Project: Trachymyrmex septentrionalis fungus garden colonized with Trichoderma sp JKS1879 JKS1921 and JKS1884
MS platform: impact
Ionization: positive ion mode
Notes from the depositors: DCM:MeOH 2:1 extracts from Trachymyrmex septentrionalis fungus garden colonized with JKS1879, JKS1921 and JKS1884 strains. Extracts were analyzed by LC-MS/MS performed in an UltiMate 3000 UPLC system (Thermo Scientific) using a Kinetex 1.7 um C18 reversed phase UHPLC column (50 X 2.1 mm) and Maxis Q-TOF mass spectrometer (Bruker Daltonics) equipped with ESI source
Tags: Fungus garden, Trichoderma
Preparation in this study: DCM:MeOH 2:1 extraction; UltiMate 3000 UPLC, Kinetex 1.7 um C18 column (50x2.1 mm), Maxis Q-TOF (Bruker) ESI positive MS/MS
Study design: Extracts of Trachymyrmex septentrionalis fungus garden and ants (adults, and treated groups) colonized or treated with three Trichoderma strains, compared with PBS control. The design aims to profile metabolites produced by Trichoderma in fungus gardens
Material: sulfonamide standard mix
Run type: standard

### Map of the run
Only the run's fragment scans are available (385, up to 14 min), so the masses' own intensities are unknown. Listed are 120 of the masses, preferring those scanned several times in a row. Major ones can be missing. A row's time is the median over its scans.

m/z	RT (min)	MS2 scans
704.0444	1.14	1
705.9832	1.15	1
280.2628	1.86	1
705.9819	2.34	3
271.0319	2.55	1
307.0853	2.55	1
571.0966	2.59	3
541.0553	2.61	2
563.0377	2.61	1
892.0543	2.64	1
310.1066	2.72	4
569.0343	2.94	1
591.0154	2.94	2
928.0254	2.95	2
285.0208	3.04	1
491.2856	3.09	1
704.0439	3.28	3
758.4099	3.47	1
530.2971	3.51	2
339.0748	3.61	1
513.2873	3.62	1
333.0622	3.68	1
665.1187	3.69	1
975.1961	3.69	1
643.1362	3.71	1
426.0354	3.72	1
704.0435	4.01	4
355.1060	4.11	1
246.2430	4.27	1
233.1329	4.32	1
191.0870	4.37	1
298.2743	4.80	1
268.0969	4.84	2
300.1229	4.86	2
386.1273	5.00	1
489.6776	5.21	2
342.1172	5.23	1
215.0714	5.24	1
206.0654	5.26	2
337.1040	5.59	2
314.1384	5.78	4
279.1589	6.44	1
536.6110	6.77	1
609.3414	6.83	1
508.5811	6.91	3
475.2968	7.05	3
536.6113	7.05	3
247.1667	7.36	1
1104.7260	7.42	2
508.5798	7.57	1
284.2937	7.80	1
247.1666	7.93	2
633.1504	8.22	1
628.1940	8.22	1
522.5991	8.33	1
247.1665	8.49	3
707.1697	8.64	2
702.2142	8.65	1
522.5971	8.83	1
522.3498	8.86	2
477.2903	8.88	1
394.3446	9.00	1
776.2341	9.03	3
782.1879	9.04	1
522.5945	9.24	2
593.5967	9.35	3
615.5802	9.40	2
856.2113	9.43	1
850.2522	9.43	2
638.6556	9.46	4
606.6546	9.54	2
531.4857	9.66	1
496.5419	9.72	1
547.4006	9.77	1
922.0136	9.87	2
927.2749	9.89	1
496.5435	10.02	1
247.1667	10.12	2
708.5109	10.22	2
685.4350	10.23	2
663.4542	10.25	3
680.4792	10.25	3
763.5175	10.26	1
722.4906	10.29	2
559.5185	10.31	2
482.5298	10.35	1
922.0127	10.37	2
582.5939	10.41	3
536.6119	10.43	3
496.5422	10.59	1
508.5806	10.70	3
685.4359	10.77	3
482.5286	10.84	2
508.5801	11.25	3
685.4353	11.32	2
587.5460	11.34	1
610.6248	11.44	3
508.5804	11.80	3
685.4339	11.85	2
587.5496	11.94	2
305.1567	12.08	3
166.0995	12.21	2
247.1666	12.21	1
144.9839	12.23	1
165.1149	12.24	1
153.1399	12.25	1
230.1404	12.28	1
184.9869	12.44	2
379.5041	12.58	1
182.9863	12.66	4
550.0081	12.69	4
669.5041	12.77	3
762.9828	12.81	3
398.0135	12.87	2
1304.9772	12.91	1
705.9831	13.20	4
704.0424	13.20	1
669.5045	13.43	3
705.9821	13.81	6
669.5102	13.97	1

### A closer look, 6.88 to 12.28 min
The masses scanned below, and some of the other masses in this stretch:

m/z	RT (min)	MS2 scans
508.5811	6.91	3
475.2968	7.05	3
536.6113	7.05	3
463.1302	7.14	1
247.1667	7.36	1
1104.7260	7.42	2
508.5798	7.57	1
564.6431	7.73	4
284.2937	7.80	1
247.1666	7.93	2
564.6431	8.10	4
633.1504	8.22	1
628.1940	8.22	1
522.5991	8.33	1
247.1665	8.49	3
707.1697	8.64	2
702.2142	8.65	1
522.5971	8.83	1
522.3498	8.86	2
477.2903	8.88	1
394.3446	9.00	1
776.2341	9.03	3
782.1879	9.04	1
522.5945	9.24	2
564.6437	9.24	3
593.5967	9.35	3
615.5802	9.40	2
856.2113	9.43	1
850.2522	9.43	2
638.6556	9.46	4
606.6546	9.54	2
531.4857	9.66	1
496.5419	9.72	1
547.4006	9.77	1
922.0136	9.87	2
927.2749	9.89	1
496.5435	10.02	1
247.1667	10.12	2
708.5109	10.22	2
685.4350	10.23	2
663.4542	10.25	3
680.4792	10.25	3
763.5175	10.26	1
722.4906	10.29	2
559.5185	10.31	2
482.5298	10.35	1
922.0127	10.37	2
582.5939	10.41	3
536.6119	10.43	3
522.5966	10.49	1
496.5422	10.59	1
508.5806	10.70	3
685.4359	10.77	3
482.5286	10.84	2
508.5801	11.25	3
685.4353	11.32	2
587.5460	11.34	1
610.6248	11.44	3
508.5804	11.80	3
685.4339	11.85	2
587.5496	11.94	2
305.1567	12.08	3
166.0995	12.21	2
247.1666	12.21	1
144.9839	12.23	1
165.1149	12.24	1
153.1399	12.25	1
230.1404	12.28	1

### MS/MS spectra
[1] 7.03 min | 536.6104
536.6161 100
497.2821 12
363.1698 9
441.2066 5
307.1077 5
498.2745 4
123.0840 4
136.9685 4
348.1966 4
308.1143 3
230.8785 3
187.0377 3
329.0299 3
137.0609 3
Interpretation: Best ion formula, uncertain: C37H78N+. A better scan would help confirm this.

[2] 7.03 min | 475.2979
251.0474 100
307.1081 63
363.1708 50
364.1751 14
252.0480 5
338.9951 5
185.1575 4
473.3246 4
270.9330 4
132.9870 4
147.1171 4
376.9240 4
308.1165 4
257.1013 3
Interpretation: Composition C28H44O4P+; not identified further. A better scan would help confirm this.

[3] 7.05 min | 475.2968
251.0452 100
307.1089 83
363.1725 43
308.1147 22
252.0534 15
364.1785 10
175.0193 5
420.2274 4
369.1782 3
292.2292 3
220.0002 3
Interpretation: Composition C28H44O4P+; not identified further. A better scan would help confirm this.

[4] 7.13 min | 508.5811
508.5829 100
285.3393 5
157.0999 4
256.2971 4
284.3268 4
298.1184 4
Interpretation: Best ion formula, uncertain: C35H74N+.

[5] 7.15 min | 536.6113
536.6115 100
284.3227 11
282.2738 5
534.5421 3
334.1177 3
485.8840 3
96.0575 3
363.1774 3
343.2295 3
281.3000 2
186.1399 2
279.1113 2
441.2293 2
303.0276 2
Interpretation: Best ion formula, uncertain: C37H78N+. A better scan would help confirm this.

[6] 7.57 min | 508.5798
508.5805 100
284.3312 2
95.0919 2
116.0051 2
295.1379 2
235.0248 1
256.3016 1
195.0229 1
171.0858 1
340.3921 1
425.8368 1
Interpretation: Best ion formula, uncertain: C35H74N+.

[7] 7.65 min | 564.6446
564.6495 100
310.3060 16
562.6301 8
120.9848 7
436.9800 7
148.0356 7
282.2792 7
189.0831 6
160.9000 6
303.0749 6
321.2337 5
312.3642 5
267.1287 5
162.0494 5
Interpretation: Composition C39H82N+; not identified further. A better scan would help confirm this.

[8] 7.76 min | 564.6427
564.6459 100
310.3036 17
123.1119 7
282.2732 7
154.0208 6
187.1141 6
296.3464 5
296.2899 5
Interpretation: Best ion formula, uncertain: C39H82N+. A better scan would help confirm this.

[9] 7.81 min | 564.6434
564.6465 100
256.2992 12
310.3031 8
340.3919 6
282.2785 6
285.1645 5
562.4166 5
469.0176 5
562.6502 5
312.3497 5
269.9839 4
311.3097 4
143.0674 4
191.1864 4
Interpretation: Composition C39H82N+; not identified further.

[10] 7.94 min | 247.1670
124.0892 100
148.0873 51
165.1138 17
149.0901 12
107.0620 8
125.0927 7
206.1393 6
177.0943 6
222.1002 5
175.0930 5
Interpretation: Best ion formula, uncertain: C12H19N6+. A better scan would help confirm this. Some main peaks are unassigned, so the spectrum may be mixed.

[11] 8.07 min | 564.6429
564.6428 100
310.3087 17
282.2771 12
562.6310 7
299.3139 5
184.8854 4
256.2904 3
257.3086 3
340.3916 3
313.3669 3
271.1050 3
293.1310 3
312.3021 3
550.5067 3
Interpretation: Best ion formula, uncertain: C39H82N+.

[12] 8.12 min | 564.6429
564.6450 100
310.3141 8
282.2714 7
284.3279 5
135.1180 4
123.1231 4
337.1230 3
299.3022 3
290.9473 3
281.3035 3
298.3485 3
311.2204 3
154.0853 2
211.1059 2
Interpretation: Best ion formula, uncertain: C39H82N+. A better scan would help confirm this.

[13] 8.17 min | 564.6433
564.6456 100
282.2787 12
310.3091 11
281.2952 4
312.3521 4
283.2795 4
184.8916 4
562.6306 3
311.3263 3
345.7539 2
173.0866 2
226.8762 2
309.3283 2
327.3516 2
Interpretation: Best ion formula, uncertain: C39H82N+. A better scan would help confirm this.

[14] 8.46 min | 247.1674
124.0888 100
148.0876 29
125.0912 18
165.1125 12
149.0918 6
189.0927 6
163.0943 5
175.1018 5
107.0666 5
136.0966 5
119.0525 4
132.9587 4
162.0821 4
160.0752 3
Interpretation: Best ion formula, uncertain: C12H19N6+. A better scan would help confirm this. (p = 0.56).
Assigned peaks: m/z 124.0888 C6H10N3+ | m/z 148.0876 C8H10N3+ (C4H9N3 lost)

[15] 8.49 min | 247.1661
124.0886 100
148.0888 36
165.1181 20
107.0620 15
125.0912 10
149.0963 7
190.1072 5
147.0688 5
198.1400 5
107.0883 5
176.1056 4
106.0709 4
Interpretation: Best ion formula, uncertain: C12H19N6+. (p = 0.74).
Assigned peaks: m/z 107.0620 C6H7N2+ | m/z 124.0886 C6H10N3+ | m/z 148.0888 C8H10N3+ (C4H9N3 lost)

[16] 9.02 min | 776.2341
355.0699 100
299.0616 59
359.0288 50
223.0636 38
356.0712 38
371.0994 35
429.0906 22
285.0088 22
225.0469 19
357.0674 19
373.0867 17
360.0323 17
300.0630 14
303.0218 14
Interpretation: Reads as siloxane background ion. (p = 0.95)

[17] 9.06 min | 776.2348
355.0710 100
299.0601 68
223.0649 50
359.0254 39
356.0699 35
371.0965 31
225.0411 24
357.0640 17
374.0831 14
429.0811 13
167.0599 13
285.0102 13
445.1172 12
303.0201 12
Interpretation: Reads as siloxane background ion. (p = 0.95)

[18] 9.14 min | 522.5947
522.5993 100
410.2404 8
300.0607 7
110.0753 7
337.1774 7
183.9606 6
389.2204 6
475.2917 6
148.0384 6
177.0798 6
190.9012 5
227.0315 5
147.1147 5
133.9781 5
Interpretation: Best ion formula, uncertain: C36H76N+. A better scan would help confirm this.

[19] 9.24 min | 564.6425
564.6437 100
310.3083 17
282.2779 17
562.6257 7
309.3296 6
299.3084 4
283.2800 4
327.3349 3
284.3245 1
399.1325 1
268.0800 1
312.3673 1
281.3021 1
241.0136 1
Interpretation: Best ion formula, uncertain: C39H82N+.

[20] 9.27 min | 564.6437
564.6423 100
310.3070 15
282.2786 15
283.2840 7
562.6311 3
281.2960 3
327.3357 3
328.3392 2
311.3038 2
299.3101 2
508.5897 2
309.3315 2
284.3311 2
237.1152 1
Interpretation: Best ion formula, uncertain: C39H82N+. A better scan would help confirm this.

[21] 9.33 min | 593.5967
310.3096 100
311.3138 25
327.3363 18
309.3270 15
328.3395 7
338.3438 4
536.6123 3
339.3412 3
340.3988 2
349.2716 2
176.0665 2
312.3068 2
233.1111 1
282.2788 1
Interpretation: Best ion formula, uncertain: C38H77N2O2+. This spectrum alone may not be enough to confirm it.

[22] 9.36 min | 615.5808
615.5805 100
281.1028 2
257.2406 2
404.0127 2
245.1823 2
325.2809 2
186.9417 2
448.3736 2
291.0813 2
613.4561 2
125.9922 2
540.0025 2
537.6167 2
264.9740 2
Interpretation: Composition C38H76N2NaO2+; not identified further. This ion alone may not settle the call.

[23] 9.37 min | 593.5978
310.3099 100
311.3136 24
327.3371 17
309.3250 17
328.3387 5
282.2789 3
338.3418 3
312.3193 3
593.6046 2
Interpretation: Likely CCCCCCCCCCCCCCCCCC(=O)NCCNC(=O)CCCCCCCCCCCCCCCCC or a close isomer (C38H76N2O2, [M+H]+). (p = 0.75). Class: Fatty Acyls.
Assigned peaks: m/z 310.3099 C20H40NO+ | m/z 327.3371 C20H43N2O+ | m/z 593.6046 precursor

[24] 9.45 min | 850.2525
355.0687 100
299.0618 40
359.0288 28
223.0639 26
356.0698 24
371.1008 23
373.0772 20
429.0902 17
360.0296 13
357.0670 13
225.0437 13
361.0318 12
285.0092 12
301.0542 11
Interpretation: Reads as siloxane background ion. (p = 0.95)

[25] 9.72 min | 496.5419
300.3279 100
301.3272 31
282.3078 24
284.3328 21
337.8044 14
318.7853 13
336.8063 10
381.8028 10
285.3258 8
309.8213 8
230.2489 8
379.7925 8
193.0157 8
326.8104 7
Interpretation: Composition C33H70NO+; not identified further. A better scan would help confirm this. (p = 0.96).
Assigned peaks: m/z 230.2489 C14H32NO+ | m/z 284.3328 C19H42N+ | m/z 300.3279 C19H42NO+

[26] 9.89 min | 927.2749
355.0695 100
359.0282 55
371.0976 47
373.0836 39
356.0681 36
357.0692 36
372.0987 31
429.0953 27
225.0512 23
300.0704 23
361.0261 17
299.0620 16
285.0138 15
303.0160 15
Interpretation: Reads as siloxane background ion. (p = 0.95)

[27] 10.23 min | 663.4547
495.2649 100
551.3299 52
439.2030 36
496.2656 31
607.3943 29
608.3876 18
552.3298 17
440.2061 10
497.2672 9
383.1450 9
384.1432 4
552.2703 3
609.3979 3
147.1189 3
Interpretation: Level 2: Tris(2,4-di-tert-butylphenyl)phosphate | C42H63O4P | [M+H]+ | CC(C)(C)c1ccc(OP(=O)(Oc2ccc(C(C)(C)C)cc2C(C)(C)C)Oc2ccc(C(C)(C)C)cc2C(C)(C)C)c(C(C)(C)C)c1. Compound class: Organic acids and derivatives / Organic phosphoric acids and derivatives.
Assigned peaks: m/z 383.1450 C22H24O4P+ | m/z 439.2030 C26H32O4P+ | m/z 495.2649 C30H40O4P+ | m/z 551.3299 C34H48O4P+ | m/z 607.3943 C38H56O4P+ (C4H8 lost)

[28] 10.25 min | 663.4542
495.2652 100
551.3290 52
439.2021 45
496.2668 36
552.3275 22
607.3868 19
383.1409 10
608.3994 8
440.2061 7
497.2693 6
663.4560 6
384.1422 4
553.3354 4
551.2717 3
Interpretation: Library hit: Tris(2,4-di-tert-butylphenyl)phosphate; C42H63O4P; [M+H]+; C(C)(C)(C)c1ccc(OP(=O)(Oc2ccc(C(C)(C)C)cc2C(C)(C)C)Oc2ccc(C(C)(C)C)cc2C(C)(C)C)c(C(C)(C)C)c1. Belongs to Organic acids and derivatives / Organic phosphoric acids and derivatives.
Assigned peaks: m/z 383.1409 C22H24O4P+ | m/z 495.2652 C30H40O4P+ | m/z 551.3290 C34H48O4P+ | m/z 663.4560 precursor

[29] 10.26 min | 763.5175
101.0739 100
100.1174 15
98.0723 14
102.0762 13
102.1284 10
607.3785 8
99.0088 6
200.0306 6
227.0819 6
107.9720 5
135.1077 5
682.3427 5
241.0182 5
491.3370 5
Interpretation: Low-mass fragments fit 102.1284 C6H16N+, 99.0088 C4H3O3+.

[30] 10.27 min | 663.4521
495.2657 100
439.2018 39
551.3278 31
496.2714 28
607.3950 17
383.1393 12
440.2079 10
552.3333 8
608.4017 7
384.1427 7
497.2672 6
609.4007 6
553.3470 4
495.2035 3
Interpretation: [M+H]+, C42H63O4P, CC(C)(C)c1ccc(OP(=O)(Oc2ccc(C(C)(C)C)cc2C(C)(C)C)Oc2ccc(C(C)(C)C)cc2C(C)(C)C)c(C(C)(C)C)c1, Tris(2,4-di-tert-butylphenyl)phosphate [level 2]. (Organic phosphoric acids and derivatives).
Assigned peaks: m/z 495.2657 C30H40O4P+ | m/z 551.3278 C34H48O4P+ | m/z 607.3950 C38H56O4P+ (C4H8 lost)

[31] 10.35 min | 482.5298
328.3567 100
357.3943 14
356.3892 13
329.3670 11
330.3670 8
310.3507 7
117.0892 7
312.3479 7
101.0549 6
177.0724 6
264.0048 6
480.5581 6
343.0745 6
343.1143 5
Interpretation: Candidate ion formulas, none certain: C32H68NO+, score 0.24.

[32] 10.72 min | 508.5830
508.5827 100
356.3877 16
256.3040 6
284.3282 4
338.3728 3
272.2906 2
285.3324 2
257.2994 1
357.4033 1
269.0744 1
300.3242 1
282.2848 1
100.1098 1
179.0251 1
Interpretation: Best ion formula, uncertain: C35H74N+. This spectrum alone may not be enough to confirm it.

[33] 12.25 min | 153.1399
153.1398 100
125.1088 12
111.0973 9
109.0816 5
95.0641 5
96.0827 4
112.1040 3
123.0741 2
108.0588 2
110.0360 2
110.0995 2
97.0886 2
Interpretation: Losses from the precursor: C2H4 to 125.1088. Low-mass fragments fit 125.1088 C7H13N2+.

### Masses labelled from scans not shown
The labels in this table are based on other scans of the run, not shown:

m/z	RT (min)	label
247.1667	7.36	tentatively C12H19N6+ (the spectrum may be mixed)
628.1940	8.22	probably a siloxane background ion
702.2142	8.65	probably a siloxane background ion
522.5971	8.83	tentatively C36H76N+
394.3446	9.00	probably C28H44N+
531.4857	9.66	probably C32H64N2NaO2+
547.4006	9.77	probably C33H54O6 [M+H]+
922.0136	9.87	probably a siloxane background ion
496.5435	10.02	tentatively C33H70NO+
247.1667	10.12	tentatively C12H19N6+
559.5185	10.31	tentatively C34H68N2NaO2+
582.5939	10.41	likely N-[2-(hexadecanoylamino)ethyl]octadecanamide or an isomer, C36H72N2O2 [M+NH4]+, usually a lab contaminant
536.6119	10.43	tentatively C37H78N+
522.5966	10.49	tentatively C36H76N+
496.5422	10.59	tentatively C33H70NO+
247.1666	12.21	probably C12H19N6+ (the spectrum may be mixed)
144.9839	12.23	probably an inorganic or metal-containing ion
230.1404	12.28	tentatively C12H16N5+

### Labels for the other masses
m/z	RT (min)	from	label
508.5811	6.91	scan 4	tentatively C35H74N+
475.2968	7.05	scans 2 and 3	probably C28H44O4P+
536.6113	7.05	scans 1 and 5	tentatively C37H78N+
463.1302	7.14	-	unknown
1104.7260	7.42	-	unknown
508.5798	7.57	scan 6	tentatively C35H74N+
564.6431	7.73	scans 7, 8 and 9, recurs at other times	probably C39H82N+ (perhaps background, or a peak's tail)
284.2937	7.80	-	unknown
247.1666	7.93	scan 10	tentatively C12H19N6+ (the spectrum may be mixed)
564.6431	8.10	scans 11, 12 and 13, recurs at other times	tentatively C39H82N+ (perhaps background, or a peak's tail)
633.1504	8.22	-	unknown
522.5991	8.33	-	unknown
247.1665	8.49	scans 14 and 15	tentatively C12H19N6+
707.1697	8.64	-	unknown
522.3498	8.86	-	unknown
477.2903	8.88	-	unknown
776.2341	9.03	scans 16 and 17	probably a siloxane background ion
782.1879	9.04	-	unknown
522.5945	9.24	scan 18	tentatively C36H76N+
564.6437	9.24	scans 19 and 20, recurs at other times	tentatively C39H82N+ (perhaps background, or a peak's tail)
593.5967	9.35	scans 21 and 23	likely CCCCCCCCCCCCCCCCCC(=O)NCCNC(=O)CCCCCCCCCCCCCCCCC or an isomer, C38H76N2O2 [M+H]+, usually a lab contaminant
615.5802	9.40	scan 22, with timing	probably [M+Na]+ of the molecule that gives 593.5967 (C38H76N2O2), usually a lab contaminant
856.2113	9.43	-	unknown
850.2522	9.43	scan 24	probably a siloxane background ion
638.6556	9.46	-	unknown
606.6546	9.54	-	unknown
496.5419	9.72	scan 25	probably C33H70NO+
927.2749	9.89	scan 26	probably a siloxane background ion
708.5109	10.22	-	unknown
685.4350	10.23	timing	probably [M+Na]+ of the molecule that gives 663.4542 (putatively Tris(2,4-di-tert-butylphenyl)phosphate), usually a lab contaminant
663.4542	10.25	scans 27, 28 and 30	putatively Tris(2,4-di-tert-butylphenyl)phosphate, C42H63O4P [M+H]+, usually a lab contaminant
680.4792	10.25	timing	probably [M+NH4]+ of the molecule that gives 663.4542 (putatively Tris(2,4-di-tert-butylphenyl)phosphate), usually a lab contaminant
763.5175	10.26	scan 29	unknown
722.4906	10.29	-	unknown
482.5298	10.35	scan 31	unknown
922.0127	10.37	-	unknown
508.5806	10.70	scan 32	tentatively C35H74N+
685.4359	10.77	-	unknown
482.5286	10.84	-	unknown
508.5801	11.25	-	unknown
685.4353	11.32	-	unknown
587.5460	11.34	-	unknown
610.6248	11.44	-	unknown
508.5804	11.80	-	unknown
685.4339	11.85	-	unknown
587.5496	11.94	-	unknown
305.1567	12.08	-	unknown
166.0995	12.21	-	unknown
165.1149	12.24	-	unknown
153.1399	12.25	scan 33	unknown

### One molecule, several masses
- At 9.35 min, 2 masses probably come from one molecule, likely CCCCCCCCCCCCCCCCCC(=O)NCCNC(=O)CCCCCCCCCCCCCCCCC or an isomer (C38H76N2O2), usually a lab contaminant: 593.5967 [M+H]+ and 615.5802 [M+Na]+.
- At 10.25 min, 3 masses probably come from one molecule, putatively Tris(2,4-di-tert-butylphenyl)phosphate (C42H63O4P), usually a lab contaminant: 663.4542 [M+H]+, 685.4350 [M+Na]+ and 680.4792 [M+NH4]+.